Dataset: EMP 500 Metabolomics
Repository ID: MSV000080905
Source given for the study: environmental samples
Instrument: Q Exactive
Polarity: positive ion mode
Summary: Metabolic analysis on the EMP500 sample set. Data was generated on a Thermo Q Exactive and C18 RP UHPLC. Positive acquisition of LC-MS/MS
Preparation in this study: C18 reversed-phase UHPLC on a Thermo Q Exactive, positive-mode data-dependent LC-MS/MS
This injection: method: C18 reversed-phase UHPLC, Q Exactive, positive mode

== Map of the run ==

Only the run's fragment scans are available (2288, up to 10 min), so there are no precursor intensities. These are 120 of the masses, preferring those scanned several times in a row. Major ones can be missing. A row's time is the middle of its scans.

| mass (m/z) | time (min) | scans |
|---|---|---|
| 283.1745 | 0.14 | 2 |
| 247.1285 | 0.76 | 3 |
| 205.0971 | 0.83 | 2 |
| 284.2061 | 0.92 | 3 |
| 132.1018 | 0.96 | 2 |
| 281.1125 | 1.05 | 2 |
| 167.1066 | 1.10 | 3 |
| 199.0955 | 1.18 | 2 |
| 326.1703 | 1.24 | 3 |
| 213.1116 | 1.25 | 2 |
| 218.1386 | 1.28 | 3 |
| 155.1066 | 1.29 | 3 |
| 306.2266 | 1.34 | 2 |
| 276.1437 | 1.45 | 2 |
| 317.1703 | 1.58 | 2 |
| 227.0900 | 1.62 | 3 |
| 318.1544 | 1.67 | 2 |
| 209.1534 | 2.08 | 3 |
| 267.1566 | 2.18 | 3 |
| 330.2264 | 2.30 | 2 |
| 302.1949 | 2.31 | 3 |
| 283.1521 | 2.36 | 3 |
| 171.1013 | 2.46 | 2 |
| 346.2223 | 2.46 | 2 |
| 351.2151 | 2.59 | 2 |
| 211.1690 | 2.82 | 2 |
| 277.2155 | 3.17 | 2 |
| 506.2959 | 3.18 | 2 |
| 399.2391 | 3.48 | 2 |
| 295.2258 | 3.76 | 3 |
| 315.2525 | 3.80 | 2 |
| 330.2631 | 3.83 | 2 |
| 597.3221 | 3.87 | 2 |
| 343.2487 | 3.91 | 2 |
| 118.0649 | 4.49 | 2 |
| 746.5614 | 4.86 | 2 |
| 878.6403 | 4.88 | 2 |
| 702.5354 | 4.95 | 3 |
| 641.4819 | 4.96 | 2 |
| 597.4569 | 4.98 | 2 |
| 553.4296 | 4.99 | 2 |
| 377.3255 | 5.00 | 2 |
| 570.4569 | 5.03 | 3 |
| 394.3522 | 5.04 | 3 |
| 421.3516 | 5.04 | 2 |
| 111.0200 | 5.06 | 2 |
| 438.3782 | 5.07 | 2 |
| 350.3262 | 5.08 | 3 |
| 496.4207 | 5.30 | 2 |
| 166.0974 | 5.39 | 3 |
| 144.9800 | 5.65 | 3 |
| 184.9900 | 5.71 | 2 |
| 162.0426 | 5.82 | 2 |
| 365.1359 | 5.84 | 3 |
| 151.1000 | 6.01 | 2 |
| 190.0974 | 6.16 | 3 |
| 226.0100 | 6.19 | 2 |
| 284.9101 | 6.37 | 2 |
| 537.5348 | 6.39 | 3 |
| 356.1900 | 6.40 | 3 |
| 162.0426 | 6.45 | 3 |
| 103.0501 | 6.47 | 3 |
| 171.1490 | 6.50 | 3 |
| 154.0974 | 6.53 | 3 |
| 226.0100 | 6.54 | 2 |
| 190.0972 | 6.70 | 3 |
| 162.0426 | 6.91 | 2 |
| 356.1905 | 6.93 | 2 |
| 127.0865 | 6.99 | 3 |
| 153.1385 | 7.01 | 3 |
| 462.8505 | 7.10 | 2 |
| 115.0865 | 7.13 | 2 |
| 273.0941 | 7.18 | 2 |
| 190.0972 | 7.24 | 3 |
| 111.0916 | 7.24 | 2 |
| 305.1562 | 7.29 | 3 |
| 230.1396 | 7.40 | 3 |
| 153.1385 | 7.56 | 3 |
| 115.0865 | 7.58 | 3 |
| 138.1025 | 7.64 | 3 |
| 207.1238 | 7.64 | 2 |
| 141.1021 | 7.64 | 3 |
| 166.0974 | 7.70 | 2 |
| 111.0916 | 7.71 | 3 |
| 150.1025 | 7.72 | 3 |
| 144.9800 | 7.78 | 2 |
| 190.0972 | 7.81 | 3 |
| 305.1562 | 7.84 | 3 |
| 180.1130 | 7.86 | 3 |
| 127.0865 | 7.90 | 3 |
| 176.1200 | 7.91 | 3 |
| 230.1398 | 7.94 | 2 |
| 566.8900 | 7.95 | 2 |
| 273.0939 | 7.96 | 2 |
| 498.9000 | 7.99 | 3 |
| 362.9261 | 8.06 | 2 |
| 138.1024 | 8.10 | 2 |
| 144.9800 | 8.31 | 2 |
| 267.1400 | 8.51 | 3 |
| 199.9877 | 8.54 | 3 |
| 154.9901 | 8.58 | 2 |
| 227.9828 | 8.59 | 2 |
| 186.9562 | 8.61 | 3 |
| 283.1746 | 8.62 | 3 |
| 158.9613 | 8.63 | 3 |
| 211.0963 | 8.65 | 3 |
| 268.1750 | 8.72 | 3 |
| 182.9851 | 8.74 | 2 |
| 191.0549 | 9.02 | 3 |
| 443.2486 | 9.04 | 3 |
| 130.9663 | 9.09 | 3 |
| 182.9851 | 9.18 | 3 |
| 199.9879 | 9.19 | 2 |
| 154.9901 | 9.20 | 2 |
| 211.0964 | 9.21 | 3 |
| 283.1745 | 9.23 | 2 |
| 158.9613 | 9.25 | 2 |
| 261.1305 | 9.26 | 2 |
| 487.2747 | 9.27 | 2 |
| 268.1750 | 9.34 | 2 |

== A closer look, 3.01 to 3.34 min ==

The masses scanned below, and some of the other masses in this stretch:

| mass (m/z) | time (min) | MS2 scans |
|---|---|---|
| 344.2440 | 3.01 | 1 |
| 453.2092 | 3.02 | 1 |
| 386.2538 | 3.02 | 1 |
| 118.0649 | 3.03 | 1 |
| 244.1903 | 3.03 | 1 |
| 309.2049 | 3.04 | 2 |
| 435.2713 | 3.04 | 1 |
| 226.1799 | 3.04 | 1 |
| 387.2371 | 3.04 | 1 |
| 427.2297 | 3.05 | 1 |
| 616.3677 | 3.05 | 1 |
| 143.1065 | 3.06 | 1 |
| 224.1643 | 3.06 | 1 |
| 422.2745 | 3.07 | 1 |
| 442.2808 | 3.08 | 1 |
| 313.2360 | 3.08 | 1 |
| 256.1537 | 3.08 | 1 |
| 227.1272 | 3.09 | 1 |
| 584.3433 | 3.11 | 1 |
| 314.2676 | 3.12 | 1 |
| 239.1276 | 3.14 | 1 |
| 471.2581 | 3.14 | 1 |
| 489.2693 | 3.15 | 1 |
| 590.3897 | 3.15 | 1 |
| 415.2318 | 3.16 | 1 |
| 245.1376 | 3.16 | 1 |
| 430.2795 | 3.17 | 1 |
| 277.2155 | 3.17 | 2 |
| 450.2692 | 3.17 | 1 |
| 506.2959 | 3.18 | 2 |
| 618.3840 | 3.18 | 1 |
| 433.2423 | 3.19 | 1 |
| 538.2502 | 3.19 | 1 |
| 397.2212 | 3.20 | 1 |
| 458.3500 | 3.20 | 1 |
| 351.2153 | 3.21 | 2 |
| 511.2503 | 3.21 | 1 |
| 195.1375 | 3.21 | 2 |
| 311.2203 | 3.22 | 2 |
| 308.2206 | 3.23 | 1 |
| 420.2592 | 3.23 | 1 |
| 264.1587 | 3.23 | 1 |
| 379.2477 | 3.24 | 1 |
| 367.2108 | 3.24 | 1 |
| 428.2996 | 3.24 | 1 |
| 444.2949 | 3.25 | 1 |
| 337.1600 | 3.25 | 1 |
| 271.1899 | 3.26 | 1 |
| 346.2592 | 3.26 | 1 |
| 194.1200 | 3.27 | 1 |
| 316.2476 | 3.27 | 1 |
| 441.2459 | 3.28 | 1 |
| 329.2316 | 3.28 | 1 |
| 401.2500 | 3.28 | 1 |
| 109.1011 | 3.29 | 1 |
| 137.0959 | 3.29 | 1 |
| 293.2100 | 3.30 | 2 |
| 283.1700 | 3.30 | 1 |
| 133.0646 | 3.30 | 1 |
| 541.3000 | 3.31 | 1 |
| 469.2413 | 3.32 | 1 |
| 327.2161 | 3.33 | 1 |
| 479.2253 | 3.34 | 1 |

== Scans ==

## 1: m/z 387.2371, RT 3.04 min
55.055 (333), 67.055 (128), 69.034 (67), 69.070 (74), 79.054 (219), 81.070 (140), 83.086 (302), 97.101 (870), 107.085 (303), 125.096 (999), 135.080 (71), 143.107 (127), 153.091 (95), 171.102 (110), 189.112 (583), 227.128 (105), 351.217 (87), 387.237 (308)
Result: Composition C20H35O7+; not identified further. (p = 1.00).
Peaks:
  55.055 C4H7+
  67.055 C5H7+
  69.034 C4H5O+
  69.070 C5H9+
  79.054 C6H7+
  81.070 C6H9+
  83.086 C6H11+
  97.101 C7H13+
  107.085 C8H11+
  125.096 C8H13O+
  135.080 C9H11O+
  143.107 C8H15O2+
  153.091 C9H13O2+
  171.102 C9H15O3+
  189.112 C9H17O4+ (C11H18O3 lost)
  227.128 C12H19O4+ (C8H16O3 lost)
  351.217 C20H31O5+ (2 H2O lost)
  387.237 C20H35O7+ (precursor)

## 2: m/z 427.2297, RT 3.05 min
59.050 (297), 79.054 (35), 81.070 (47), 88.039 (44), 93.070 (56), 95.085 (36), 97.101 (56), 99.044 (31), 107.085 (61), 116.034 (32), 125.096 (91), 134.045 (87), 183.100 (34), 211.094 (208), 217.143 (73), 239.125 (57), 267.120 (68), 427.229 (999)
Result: C20H36NaO8+; most likely C20H36O8 as [M+Na]+. No structure assigned. (p = 0.93).
Peaks:
  59.050 C3H7O+
  79.054 C6H7+
  81.070 C6H9+
  93.070 C7H9+
  95.085 C7H11+
  97.101 C7H13+
  99.044 C5H7O2+
  107.085 C8H11+
  125.096 C8H13O+
  211.094 C9H16NaO4+
  217.143 C11H21O4+
  239.125 C11H20NaO4+ (C9H16O4 lost)
  267.120 C12H20NaO5+ (C8H16O3 lost)
  427.229 C20H36NaO8+ (precursor)

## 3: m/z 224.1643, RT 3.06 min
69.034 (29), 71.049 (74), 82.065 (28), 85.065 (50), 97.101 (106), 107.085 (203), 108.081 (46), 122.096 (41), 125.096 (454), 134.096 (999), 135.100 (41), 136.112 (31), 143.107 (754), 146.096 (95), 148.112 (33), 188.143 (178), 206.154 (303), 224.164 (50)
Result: Composition C13H22NO2+; not identified further. (p = 1.00).
Peaks:
  71.049 C4H7O+ (C9H15NO lost)
  85.065 C5H9O+ (C8H13NO lost)
  97.101 C7H13+ (C6H9NO2 lost)
  107.085 C8H11+ (C5H11NO2 lost)
  108.081 C7H10N+ (C6H12O2 lost)
  122.096 C8H12N+ (C5H10O2 lost)
  125.096 C8H13O+ (C5H9NO lost)
  134.096 C9H12N+ (C4H10O2 lost)
  143.107 C8H15O2+ (C5H7N lost)
  146.096 C10H12N+
  188.143 C13H18N+ (2 H2O lost)
  206.154 C13H20NO+ (H2O lost)
  224.164 C13H22NO2+ (precursor)

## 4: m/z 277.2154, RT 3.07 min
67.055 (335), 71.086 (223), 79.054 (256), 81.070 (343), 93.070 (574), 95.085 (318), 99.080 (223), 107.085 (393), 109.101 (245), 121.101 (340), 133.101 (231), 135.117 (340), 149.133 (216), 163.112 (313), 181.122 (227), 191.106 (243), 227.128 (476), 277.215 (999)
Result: Composition C18H29O2+; not identified further. (p = 1.00).
Peaks:
  67.055 C5H7+
  71.086 C5H11+
  79.054 C6H7+ (C12H22O2 lost)
  81.070 C6H9+ (C12H20O2 lost)
  93.070 C7H9+ (C11H20O2 lost)
  95.085 C7H11+ (C11H18O2 lost)
  99.080 C6H11O+ (C12H18O lost)
  107.085 C8H11+ (C10H18O2 lost)
  109.101 C8H13+ (C10H16O2 lost)
  121.101 C9H13+ (C9H16O2 lost)
  133.101 C10H13+ (C8H16O2 lost)
  135.117 C10H15+ (C8H14O2 lost)
  149.133 C11H17+ (C7H12O2 lost)
  163.112 C11H15O+ (C7H14O lost)
  181.122 C11H17O2+ (C7H12 lost)
  191.106 C12H15O2+ (C6H14 lost)
  277.215 C18H29O2+ (precursor)

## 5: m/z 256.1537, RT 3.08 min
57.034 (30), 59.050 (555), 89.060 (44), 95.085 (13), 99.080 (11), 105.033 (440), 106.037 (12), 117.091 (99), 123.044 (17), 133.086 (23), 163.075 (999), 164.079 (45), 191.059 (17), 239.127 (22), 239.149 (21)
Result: Composition C13H22NO4+; not identified further. (p = 1.00).
Peaks:
  59.050 C3H7O+ (C10H15NO3 lost)
  89.060 C4H9O2+ (C9H13NO2 lost)
  105.033 C7H5O+
  117.091 C6H13O2+ (C7H9NO2 lost)
  163.075 C10H11O2+

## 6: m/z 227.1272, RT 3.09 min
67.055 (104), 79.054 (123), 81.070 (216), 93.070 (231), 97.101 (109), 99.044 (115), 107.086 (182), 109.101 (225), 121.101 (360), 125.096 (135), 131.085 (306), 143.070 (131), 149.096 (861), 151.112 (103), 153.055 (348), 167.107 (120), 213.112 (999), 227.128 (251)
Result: Composition C12H19O4+; not identified further. May be an in-source fragment. (p = 1.00).
Peaks:
  67.055 C5H7+ (C7H12O4 lost)
  79.054 C6H7+ (C6H12O4 lost)
  81.070 C6H9+ (C6H10O4 lost)
  93.070 C7H9+ (C5H10O4 lost)
  97.101 C7H13+ (C5H6O4 lost)
  99.044 C5H7O2+ (C7H12O2 lost)
  107.086 C8H11+ (C4H8O4 lost)
  109.101 C8H13+ (C4H6O4 lost)
  121.101 C9H13+ (C3H6O4 lost)
  125.096 C8H13O+ (C4H6O3 lost)
  131.085 C10H11+
  143.070 C7H11O3+ (C5H8O lost)
  149.096 C10H13O+ (C2H6O3 lost)
  151.112 C10H15O+ (C2H4O3 lost)
  153.055 C8H9O3+ (C4H10O lost)
  167.107 C10H15O2+ (C2H4O2 lost)
  213.112 C11H17O4+ (CH2 lost)
  227.128 C12H19O4+ (precursor)

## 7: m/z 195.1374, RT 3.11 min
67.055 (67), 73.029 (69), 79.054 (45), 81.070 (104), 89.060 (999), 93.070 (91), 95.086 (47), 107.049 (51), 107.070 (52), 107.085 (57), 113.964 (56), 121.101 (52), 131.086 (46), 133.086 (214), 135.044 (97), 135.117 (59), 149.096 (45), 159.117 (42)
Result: C12H19O2+; most likely C12H18O2 as [M+H]+. No structure assigned. (p = 0.92).
Peaks:
  67.055 C5H7+ (C7H12O2 lost)
  73.029 C3H5O2+ (C9H14 lost)
  79.054 C6H7+ (C6H12O2 lost)
  81.070 C6H9+ (C6H10O2 lost)
  93.070 C7H9+ (C5H10O2 lost)
  95.086 C7H11+ (C5H8O2 lost)
  107.049 C7H7O+ (C5H12O lost)
  107.085 C8H11+ (C4H8O2 lost)
  121.101 C9H13+ (C3H6O2 lost)
  131.086 C10H11+
  135.117 C10H15+ (C2H4O2 lost)
  149.096 C10H13O+ (C2H6O lost)
  159.117 C12H15+ (2 H2O lost)

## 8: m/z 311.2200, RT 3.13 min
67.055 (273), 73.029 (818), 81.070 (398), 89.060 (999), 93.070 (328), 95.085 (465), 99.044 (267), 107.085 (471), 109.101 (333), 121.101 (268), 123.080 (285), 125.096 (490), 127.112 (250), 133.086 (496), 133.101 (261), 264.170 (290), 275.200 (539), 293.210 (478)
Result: Composition C18H31O4+; not identified further. (p = 0.99).
Peaks:
  67.055 C5H7+
  73.029 C3H5O2+
  81.070 C6H9+
  93.070 C7H9+
  95.085 C7H11+
  99.044 C5H7O2+
  107.085 C8H11+
  109.101 C8H13+
  121.101 C9H13+ (C9H18O4 lost)
  123.080 C8H11O+ (C10H20O3 lost)
  125.096 C8H13O+ (C10H18O3 lost)
  127.112 C8H15O+ (C10H16O3 lost)
  133.101 C10H13+ (C8H18O4 lost)
  275.200 C18H27O2+ (2 H2O lost)
  293.210 C18H29O3+ (H2O lost)

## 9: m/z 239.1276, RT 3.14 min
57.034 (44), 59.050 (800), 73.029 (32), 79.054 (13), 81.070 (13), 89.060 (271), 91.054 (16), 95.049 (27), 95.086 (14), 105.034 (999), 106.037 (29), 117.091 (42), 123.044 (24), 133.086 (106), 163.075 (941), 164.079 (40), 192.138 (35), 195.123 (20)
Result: C13H19O4+; most likely C13H18O4 as [M+H]+. No structure assigned. (p = 0.97).
Peaks:
  57.034 C3H5O+ (C10H14O3 lost)
  59.050 C3H7O+ (C10H12O3 lost)
  89.060 C4H9O2+ (C9H10O2 lost)
  105.034 C7H5O+ (C6H14O3 lost)
  117.091 C6H13O2+ (C7H6O2 lost)
  133.086 C6H13O3+ (C7H6O lost)
  163.075 C10H11O2+ (C3H8O2 lost)
Chance of each structure for C13H18O4 [M+H]+:
  2-[2-(2-methoxyethoxy)ethoxy]-1-phenylethanone, COCCOCCOCC(=O)c1ccccc1: 14%
  1-(2-hydroxypropoxy)propan-2-yl benzoate, CC(O)COCC(C)OC(=O)c1ccccc1: 9%
  something else: 77%

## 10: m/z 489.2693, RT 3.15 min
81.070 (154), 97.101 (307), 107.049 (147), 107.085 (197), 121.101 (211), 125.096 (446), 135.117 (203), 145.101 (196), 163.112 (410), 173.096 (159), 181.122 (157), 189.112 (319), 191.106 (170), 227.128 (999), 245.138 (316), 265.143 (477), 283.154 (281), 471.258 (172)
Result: Composition C24H41O10+; not identified further. (p = 0.98).
Peaks:
  81.070 C6H9+
  97.101 C7H13+
  107.049 C7H7O+
  107.085 C8H11+
  121.101 C9H13+
  125.096 C8H13O+
  135.117 C10H15+
  145.101 C11H13+
  163.112 C11H15O+
  173.096 C12H13O+
  181.122 C11H17O2+
  189.112 C9H17O4+
  191.106 C12H15O2+
  227.128 C12H19O4+
  245.138 C12H21O5+
  265.143 C15H21O4+
  283.154 C15H23O5+
  471.258 C24H39O9+ (H2O lost)

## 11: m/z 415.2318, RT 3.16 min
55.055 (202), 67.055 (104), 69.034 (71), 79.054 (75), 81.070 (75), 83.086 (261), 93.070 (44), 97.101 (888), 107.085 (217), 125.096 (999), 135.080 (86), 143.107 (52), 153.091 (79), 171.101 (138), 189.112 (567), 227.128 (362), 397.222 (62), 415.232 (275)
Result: Composition C21H35O8+; not identified further. (p = 0.94).
Peaks:
  55.055 C4H7+
  67.055 C5H7+
  69.034 C4H5O+
  79.054 C6H7+
  81.070 C6H9+
  83.086 C6H11+
  93.070 C7H9+
  97.101 C7H13+
  107.085 C8H11+
  125.096 C8H13O+
  135.080 C9H11O+
  143.107 C8H15O2+
  153.091 C9H13O2+
  171.101 C9H15O3+
  189.112 C9H17O4+
  227.128 C12H19O4+ (C9H16O4 lost)
  397.222 C21H33O7+ (H2O lost)
  415.232 C21H35O8+ (precursor)

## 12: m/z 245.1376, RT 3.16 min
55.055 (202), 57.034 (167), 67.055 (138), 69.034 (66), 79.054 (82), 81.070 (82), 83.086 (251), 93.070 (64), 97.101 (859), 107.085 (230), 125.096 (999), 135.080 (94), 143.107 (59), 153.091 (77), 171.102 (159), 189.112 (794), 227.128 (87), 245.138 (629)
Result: Composition C12H21O5+; not identified further. (p = 1.00).
Peaks:
  55.055 C4H7+ (C8H14O5 lost)
  57.034 C3H5O+ (C9H16O4 lost)
  67.055 C5H7+ (C7H14O5 lost)
  69.034 C4H5O+ (C8H16O4 lost)
  79.054 C6H7+ (C6H14O5 lost)
  81.070 C6H9+ (C6H12O5 lost)
  83.086 C6H11+ (C6H10O5 lost)
  93.070 C7H9+ (C5H12O5 lost)
  97.101 C7H13+ (C5H8O5 lost)
  107.085 C8H11+ (C4H10O5 lost)
  125.096 C8H13O+ (C4H8O4 lost)
  135.080 C9H11O+
  143.107 C8H15O2+ (C4H6O3 lost)
  153.091 C9H13O2+ (C3H8O3 lost)
  171.102 C9H15O3+ (C3H6O2 lost)
  189.112 C9H17O4+ (C3H4O lost)
  227.128 C12H19O4+ (H2O lost)
  245.138 C12H21O5+ (precursor)

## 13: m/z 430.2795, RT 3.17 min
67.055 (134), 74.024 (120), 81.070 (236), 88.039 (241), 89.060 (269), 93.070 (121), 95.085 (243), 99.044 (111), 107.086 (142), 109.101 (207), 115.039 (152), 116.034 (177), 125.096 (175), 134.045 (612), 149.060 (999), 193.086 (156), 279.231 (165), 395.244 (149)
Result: C22H40NO7+; most likely C22H39NO7 as [M+H]+. No structure assigned. (p = 0.94).
Peaks:
  67.055 C5H7+
  74.024 C2H4NO2+
  81.070 C6H9+
  88.039 C3H6NO2+
  89.060 C4H9O2+
  93.070 C7H9+
  95.085 C7H11+
  99.044 C5H7O2+
  107.086 C8H11+
  109.101 C8H13+
  115.039 C5H7O3+
  116.034 C4H6NO3+
  125.096 C8H13O+
  134.045 C4H8NO4+
  149.060 C9H9O2+
  193.086 C11H13O3+
  279.231 C18H31O2+ (C4H9NO5 lost)
  395.244 C22H35O6+ (H2O + NH3 lost)

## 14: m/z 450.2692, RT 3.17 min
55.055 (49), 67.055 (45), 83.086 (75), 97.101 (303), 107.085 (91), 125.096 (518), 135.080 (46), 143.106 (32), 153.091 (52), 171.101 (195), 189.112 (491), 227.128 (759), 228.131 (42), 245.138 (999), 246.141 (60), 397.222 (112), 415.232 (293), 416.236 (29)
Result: Tentative composition C21H40NO9+.
Peaks:
  55.055 C4H7+
  67.055 C5H7+
  83.086 C6H11+
  97.101 C7H13+
  107.085 C8H11+
  125.096 C8H13O+
  135.080 C9H11O+
  153.091 C9H13O2+
  171.101 C9H15O3+
  189.112 C9H17O4+
  227.128 C12H19O4+
  245.138 C12H21O5+
  397.222 C21H33O7+ (2 H2O + NH3 lost)
  415.232 C21H35O8+ (H2O + NH3 lost)

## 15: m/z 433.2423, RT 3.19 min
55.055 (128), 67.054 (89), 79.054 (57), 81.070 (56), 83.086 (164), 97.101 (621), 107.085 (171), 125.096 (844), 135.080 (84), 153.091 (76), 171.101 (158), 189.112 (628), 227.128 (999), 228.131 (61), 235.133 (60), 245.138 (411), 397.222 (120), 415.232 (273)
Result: Tentative composition C21H37O9+.
Peaks:
  55.055 C4H7+
  67.054 C5H7+
  79.054 C6H7+
  81.070 C6H9+
  83.086 C6H11+
  97.101 C7H13+
  107.085 C8H11+
  125.096 C8H13O+
  135.080 C9H11O+
  153.091 C9H13O2+
  171.101 C9H15O3+
  189.112 C9H17O4+
  227.128 C12H19O4+
  235.133 C14H19O3+
  245.138 C12H21O5+ (C9H16O4 lost)
  397.222 C21H33O7+ (2 H2O lost)
  415.232 C21H35O8+ (H2O lost)

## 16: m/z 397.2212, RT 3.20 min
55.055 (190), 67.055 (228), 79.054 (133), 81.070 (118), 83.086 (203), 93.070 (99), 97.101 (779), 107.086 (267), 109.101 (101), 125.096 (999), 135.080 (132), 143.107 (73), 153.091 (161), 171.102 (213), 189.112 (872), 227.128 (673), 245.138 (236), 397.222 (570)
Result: Composition C21H33O7+; not identified further. Another ion of the same compound would help confirm this. (p = 0.92).
Peaks:
  55.055 C4H7+
  67.055 C5H7+
  79.054 C6H7+
  81.070 C6H9+
  83.086 C6H11+
  93.070 C7H9+
  97.101 C7H13+
  107.086 C8H11+
  109.101 C8H13+
  125.096 C8H13O+
  135.080 C9H11O+
  143.107 C8H15O2+
  153.091 C9H13O2+
  171.102 C9H15O3+
  189.112 C9H17O4+
  227.128 C12H19O4+ (C9H14O3 lost)
  245.138 C12H21O5+ (C9H12O2 lost)
  397.222 C21H33O7+ (precursor)

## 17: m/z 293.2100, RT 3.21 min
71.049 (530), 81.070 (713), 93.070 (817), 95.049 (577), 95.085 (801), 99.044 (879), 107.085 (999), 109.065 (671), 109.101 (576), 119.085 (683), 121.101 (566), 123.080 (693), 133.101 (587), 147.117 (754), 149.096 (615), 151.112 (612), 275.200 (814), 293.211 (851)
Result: Composition C18H29O3+; not identified further. (p = 1.00).
Peaks:
  71.049 C4H7O+
  81.070 C6H9+
  93.070 C7H9+
  95.049 C6H7O+ (C12H22O2 lost)
  95.085 C7H11+ (C11H18O3 lost)
  99.044 C5H7O2+ (C13H22O lost)
  107.085 C8H11+ (C10H18O3 lost)
  109.065 C7H9O+ (C11H20O2 lost)
  109.101 C8H13+ (C10H16O3 lost)
  119.085 C9H11+ (C9H18O3 lost)
  121.101 C9H13+ (C9H16O3 lost)
  123.080 C8H11O+ (C10H18O2 lost)
  133.101 C10H13+ (C8H16O3 lost)
  147.117 C11H15+ (C7H14O3 lost)
  149.096 C10H13O+ (C8H16O2 lost)
  151.112 C10H15O+ (C8H14O2 lost)
  275.200 C18H27O2+ (H2O lost)
  293.211 C18H29O3+ (precursor)

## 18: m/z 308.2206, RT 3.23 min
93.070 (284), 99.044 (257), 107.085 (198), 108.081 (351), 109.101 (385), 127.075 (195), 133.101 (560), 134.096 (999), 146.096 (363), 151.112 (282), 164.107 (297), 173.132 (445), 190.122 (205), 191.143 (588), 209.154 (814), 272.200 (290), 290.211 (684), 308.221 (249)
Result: Composition C18H30NO3+; not identified further. (p = 0.98).
Peaks:
  93.070 C7H9+
  99.044 C5H7O2+
  107.085 C8H11+
  108.081 C7H10N+
  109.101 C8H13+ (C10H17NO3 lost)
  127.075 C7H11O2+ (C11H19NO lost)
  133.101 C10H13+ (C8H17NO3 lost)
  134.096 C9H12N+ (C9H18O3 lost)
  146.096 C10H12N+ (C8H18O3 lost)
  151.112 C10H15O+ (C8H15NO2 lost)
  164.107 C10H14NO+ (C8H16O2 lost)
  173.132 C13H17+ (C5H13NO3 lost)
  190.122 C12H16NO+ (C6H14O2 lost)
  191.143 C13H19O+ (C5H11NO2 lost)
  209.154 C13H21O2+ (C5H9NO lost)
  272.200 C18H26NO+ (2 H2O lost)
  290.211 C18H28NO2+ (H2O lost)
  308.221 C18H30NO3+ (precursor)

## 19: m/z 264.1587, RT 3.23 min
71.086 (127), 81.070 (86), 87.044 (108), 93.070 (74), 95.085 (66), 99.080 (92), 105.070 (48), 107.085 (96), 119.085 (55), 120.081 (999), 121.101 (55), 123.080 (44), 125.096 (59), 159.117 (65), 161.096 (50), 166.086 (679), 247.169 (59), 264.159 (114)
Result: [M+H]+ of C15H21NO3. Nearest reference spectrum Phe-C6:0, CCCCCC(=O)NC(Cc1ccccc1)C(=O)O; the fit is partial, so an isomer is as likely.
Peaks:
  71.086 C5H11+ (C10H11NO3 lost)
  99.080 C6H11O+ (C9H11NO2 lost)
  120.081 C8H10N+ (C7H12O3 lost)
  166.086 C9H12NO2+ (C6H10O lost)
  264.159 C15H22NO3+ (precursor)

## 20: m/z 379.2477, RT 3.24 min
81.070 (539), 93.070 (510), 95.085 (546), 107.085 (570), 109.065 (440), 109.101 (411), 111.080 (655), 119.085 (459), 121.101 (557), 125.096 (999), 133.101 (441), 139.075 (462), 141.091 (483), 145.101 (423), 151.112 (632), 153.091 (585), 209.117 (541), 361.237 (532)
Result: Tentative composition C22H35O5+. (p = 0.85).
Peaks:
  81.070 C6H9+
  93.070 C7H9+
  95.085 C7H11+
  107.085 C8H11+
  109.065 C7H9O+
  109.101 C8H13+
  111.080 C7H11O+
  119.085 C9H11+
  121.101 C9H13+
  125.096 C8H13O+
  133.101 C10H13+
  139.075 C8H11O2+
  141.091 C8H13O2+
  145.101 C11H13+
  151.112 C10H15O+
  153.091 C9H13O2+
  209.117 C12H17O3+ (C10H18O2 lost)
  361.237 C22H33O4+ (H2O lost)

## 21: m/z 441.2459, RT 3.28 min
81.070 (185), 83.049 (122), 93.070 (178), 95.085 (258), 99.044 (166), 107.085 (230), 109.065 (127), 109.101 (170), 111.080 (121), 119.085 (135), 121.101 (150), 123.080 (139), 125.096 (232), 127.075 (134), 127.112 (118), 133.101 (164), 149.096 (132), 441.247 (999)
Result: C21H38NaO8+; most likely C21H38O8 as [M+Na]+. No structure assigned. Another ion of the same compound would help confirm this. (p = 0.90).
Peaks:
  81.070 C6H9+
  83.049 C5H7O+
  93.070 C7H9+
  95.085 C7H11+
  99.044 C5H7O2+
  107.085 C8H11+
  109.065 C7H9O+
  109.101 C8H13+
  111.080 C7H11O+
  119.085 C9H11+
  121.101 C9H13+
  123.080 C8H11O+
  125.096 C8H13O+
  127.075 C7H11O2+
  127.112 C8H15O+
  133.101 C10H13+
  149.096 C10H13O+
  441.247 C21H38NaO8+ (precursor)

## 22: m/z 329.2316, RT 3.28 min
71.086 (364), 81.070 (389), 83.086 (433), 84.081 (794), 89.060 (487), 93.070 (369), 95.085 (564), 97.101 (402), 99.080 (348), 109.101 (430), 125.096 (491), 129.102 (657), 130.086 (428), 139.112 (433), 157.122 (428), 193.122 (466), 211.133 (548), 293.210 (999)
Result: Precursor loses 2 H2O to 293.210. By mass alone: 157.122 C9H17O2+, 139.112 C9H15O+, 129.102 C6H13N2O+, 125.096 C8H13O+, 109.101 C8H13+, 99.080 C6H11O+, 97.101 C7H13+, 95.085 C7H11+, 93.070 C7H9+, 89.060 C4H9O2+, 84.081 C5H10N+, 83.086 C6H11+, 81.070 C6H9+, 71.086 C5H11+. Possible markers: 89.060 (polyethylene glycol unit), 84.081 (lysine or pipecolate immonium).

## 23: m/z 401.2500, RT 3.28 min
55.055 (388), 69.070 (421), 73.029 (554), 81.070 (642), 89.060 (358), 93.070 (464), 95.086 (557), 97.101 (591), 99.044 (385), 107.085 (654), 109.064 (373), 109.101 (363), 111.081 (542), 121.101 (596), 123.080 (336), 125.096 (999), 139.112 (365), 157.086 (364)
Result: By mass alone: 157.086 C8H13O3+, 139.112 C9H15O+, 125.096 C8H13O+, 123.080 C8H11O+, 121.101 C9H13+, 111.081 C7H11O+, 109.101 C8H13+, 109.064 C7H9O+, 107.085 C8H11+, 99.044 C5H7O2+, 97.101 C7H13+, 95.086 C7H11+, 93.070 C7H9+, 89.060 C4H9O2+, 81.070 C6H9+, 73.029 C3H5O2+, 69.070 C5H9+, 55.055 C4H7+. Possible markers: 89.060 (polyethylene glycol unit).

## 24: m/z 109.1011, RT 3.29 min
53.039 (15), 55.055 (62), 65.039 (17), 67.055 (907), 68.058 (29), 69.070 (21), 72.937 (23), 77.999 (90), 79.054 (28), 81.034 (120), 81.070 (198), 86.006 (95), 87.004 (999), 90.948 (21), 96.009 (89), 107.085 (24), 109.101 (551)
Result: Composition C8H13+; not identified further.

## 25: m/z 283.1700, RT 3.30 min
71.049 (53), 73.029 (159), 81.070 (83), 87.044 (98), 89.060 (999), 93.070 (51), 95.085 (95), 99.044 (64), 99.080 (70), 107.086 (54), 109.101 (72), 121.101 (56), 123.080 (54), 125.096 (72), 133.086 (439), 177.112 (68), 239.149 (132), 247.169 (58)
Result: By mass alone: 133.086 C6H13O3+, 125.096 C8H13O+, 121.101 C9H13+, 109.101 C8H13+, 107.086 C8H11+, 99.080 C6H11O+, 99.044 C5H7O2+, 95.085 C7H11+, 93.070 C7H9+, 89.060 C4H9O2+, 87.044 C4H7O2+, 81.070 C6H9+, 73.029 C3H5O2+, 71.049 C4H7O+. Possible markers: 133.086 (polyethylene glycol unit), 89.060 (polyethylene glycol unit).

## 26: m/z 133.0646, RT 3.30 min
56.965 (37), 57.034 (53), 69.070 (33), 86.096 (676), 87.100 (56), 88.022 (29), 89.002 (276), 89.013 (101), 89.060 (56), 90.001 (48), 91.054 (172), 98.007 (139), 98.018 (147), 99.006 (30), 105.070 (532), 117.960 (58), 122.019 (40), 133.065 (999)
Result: Precursor loses CO to 105.070, C2H2O to 91.054. By mass alone: 105.070 C8H9+, 91.054 C7H7+, 86.096 C5H12N+, 57.034 C3H5O+. Possible markers: 91.054 (benzyl or tropylium), 86.096 (leucine or isoleucine immonium).

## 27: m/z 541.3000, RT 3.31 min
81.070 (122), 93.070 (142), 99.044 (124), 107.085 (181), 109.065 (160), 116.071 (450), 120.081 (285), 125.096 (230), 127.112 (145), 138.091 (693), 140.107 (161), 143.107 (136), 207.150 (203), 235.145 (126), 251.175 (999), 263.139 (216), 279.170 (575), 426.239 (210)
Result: By mass alone: 143.107 C8H15O2+, 140.107 C8H14NO+, 138.091 C8H12NO+, 127.112 C8H15O+, 125.096 C8H13O+, 120.081 C8H10N+, 116.071 C5H10NO2+, 109.065 C7H9O+, 107.085 C8H11+, 99.044 C5H7O2+, 93.070 C7H9+, 81.070 C6H9+. Possible markers: 120.081 (phenylalanine immonium).

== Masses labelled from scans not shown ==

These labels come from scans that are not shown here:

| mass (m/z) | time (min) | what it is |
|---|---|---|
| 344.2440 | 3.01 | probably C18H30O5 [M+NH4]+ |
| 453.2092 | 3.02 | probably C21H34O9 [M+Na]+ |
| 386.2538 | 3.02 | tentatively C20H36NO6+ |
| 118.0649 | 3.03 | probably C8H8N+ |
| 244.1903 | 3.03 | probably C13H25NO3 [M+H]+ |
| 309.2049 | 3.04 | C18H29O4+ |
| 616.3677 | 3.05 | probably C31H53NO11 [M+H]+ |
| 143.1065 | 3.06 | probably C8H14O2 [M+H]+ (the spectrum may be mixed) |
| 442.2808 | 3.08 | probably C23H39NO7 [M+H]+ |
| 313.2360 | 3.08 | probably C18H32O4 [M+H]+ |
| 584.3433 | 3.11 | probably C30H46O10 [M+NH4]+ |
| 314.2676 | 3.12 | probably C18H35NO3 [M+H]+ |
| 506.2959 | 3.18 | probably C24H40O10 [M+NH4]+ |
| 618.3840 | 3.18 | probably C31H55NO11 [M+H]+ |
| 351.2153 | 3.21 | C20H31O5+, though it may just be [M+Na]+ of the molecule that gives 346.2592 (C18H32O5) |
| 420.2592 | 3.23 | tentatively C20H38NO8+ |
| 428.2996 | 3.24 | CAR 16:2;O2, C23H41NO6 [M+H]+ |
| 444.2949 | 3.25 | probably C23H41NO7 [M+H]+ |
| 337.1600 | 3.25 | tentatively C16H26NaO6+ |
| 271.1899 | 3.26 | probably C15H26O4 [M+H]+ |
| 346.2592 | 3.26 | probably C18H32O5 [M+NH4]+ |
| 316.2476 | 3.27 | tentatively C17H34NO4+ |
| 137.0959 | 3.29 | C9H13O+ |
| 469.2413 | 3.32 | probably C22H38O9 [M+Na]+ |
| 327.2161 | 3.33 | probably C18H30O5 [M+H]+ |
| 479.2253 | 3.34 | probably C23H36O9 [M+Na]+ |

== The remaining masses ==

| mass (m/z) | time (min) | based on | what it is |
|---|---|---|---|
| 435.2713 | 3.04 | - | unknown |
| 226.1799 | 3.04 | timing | probably [M+H-H2O]+ of the molecule that gives 244.1903 (C13H25NO3) |
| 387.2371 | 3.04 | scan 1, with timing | probably [M+H-H2O]+ of the molecule that gives 427.2297 (C20H36O8) |
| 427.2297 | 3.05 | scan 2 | probably C20H36O8 [M+Na]+ |
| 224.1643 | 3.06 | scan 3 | C13H22NO2+ |
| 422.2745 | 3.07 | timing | probably [M+NH4]+ of the molecule that gives 427.2297 (C20H36O8) |
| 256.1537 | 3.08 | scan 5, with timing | probably [M+NH4]+ of the molecule that gives 239.1276 (C13H18O4) |
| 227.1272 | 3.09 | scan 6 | C12H19O4+ |
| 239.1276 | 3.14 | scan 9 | probably C13H18O4 [M+H]+ |
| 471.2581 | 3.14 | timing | probably [M+H-H2O]+ of the molecule that gives 506.2959 (C24H40O10) |
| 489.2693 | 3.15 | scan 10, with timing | probably [M+H]+ of the molecule that gives 506.2959 (C24H40O10) |
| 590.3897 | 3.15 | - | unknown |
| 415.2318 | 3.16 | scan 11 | C21H35O8+ |
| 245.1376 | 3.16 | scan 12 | C12H21O5+ |
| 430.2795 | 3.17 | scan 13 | probably C22H39NO7 [M+H]+ |
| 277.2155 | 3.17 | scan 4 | C18H29O2+ |
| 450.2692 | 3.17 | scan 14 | tentatively C21H40NO9+ |
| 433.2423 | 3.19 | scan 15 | tentatively C21H37O9+ |
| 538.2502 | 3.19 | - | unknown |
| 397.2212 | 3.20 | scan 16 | probably C21H33O7+ |
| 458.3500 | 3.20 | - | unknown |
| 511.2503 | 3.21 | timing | probably [M+Na]+ of the molecule that gives 506.2959 (C24H40O10) |
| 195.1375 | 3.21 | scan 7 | probably C12H18O2 [M+H]+ |
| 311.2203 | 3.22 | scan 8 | C18H31O4+ |
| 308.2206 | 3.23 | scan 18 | C18H30NO3+ |
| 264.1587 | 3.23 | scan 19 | tentatively Phe-C6:0 or an isomer, C15H21NO3 [M+H]+ |
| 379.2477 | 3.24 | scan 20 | tentatively C22H35O5+ |
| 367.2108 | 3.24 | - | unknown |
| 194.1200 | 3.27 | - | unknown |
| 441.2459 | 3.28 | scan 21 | probably C21H38O8 [M+Na]+ |
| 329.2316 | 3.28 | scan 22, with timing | probably [M+H]+ of the molecule that gives 346.2592 (C18H32O5) |
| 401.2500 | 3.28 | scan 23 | unknown |
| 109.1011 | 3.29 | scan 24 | probably C8H13+ |
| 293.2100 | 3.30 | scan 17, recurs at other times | C18H29O3+ (perhaps background, or a peak's tail) |
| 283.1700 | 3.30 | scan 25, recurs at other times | unknown (perhaps background, or a peak's tail) |
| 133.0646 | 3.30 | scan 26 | unknown |
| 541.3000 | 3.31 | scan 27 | unknown |

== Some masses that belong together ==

- At 3.03 min, 2 masses probably come from one molecule, C13H25NO3: 244.1903 [M+H]+ and 226.1799 [M+H-H2O]+.
- At 3.05 min, 3 masses probably come from one molecule, C20H36O8: 427.2297 [M+Na]+, 422.2745 [M+NH4]+ and 387.2371 [M+H-H2O]+.
- At 3.14 min, 2 masses probably come from one molecule, C13H18O4: 239.1276 [M+H]+ and 256.1537 [M+NH4]+.
- At 3.18 min, 4 masses probably come from one molecule, C24H40O10: 506.2959 [M+NH4]+, 489.2693 [M+H]+, 511.2503 [M+Na]+ and 471.2581 [M+H-H2O]+.
- At 3.26 min, 2 masses probably come from one molecule, C18H32O5: 346.2592 [M+NH4]+ and 329.2316 [M+H]+.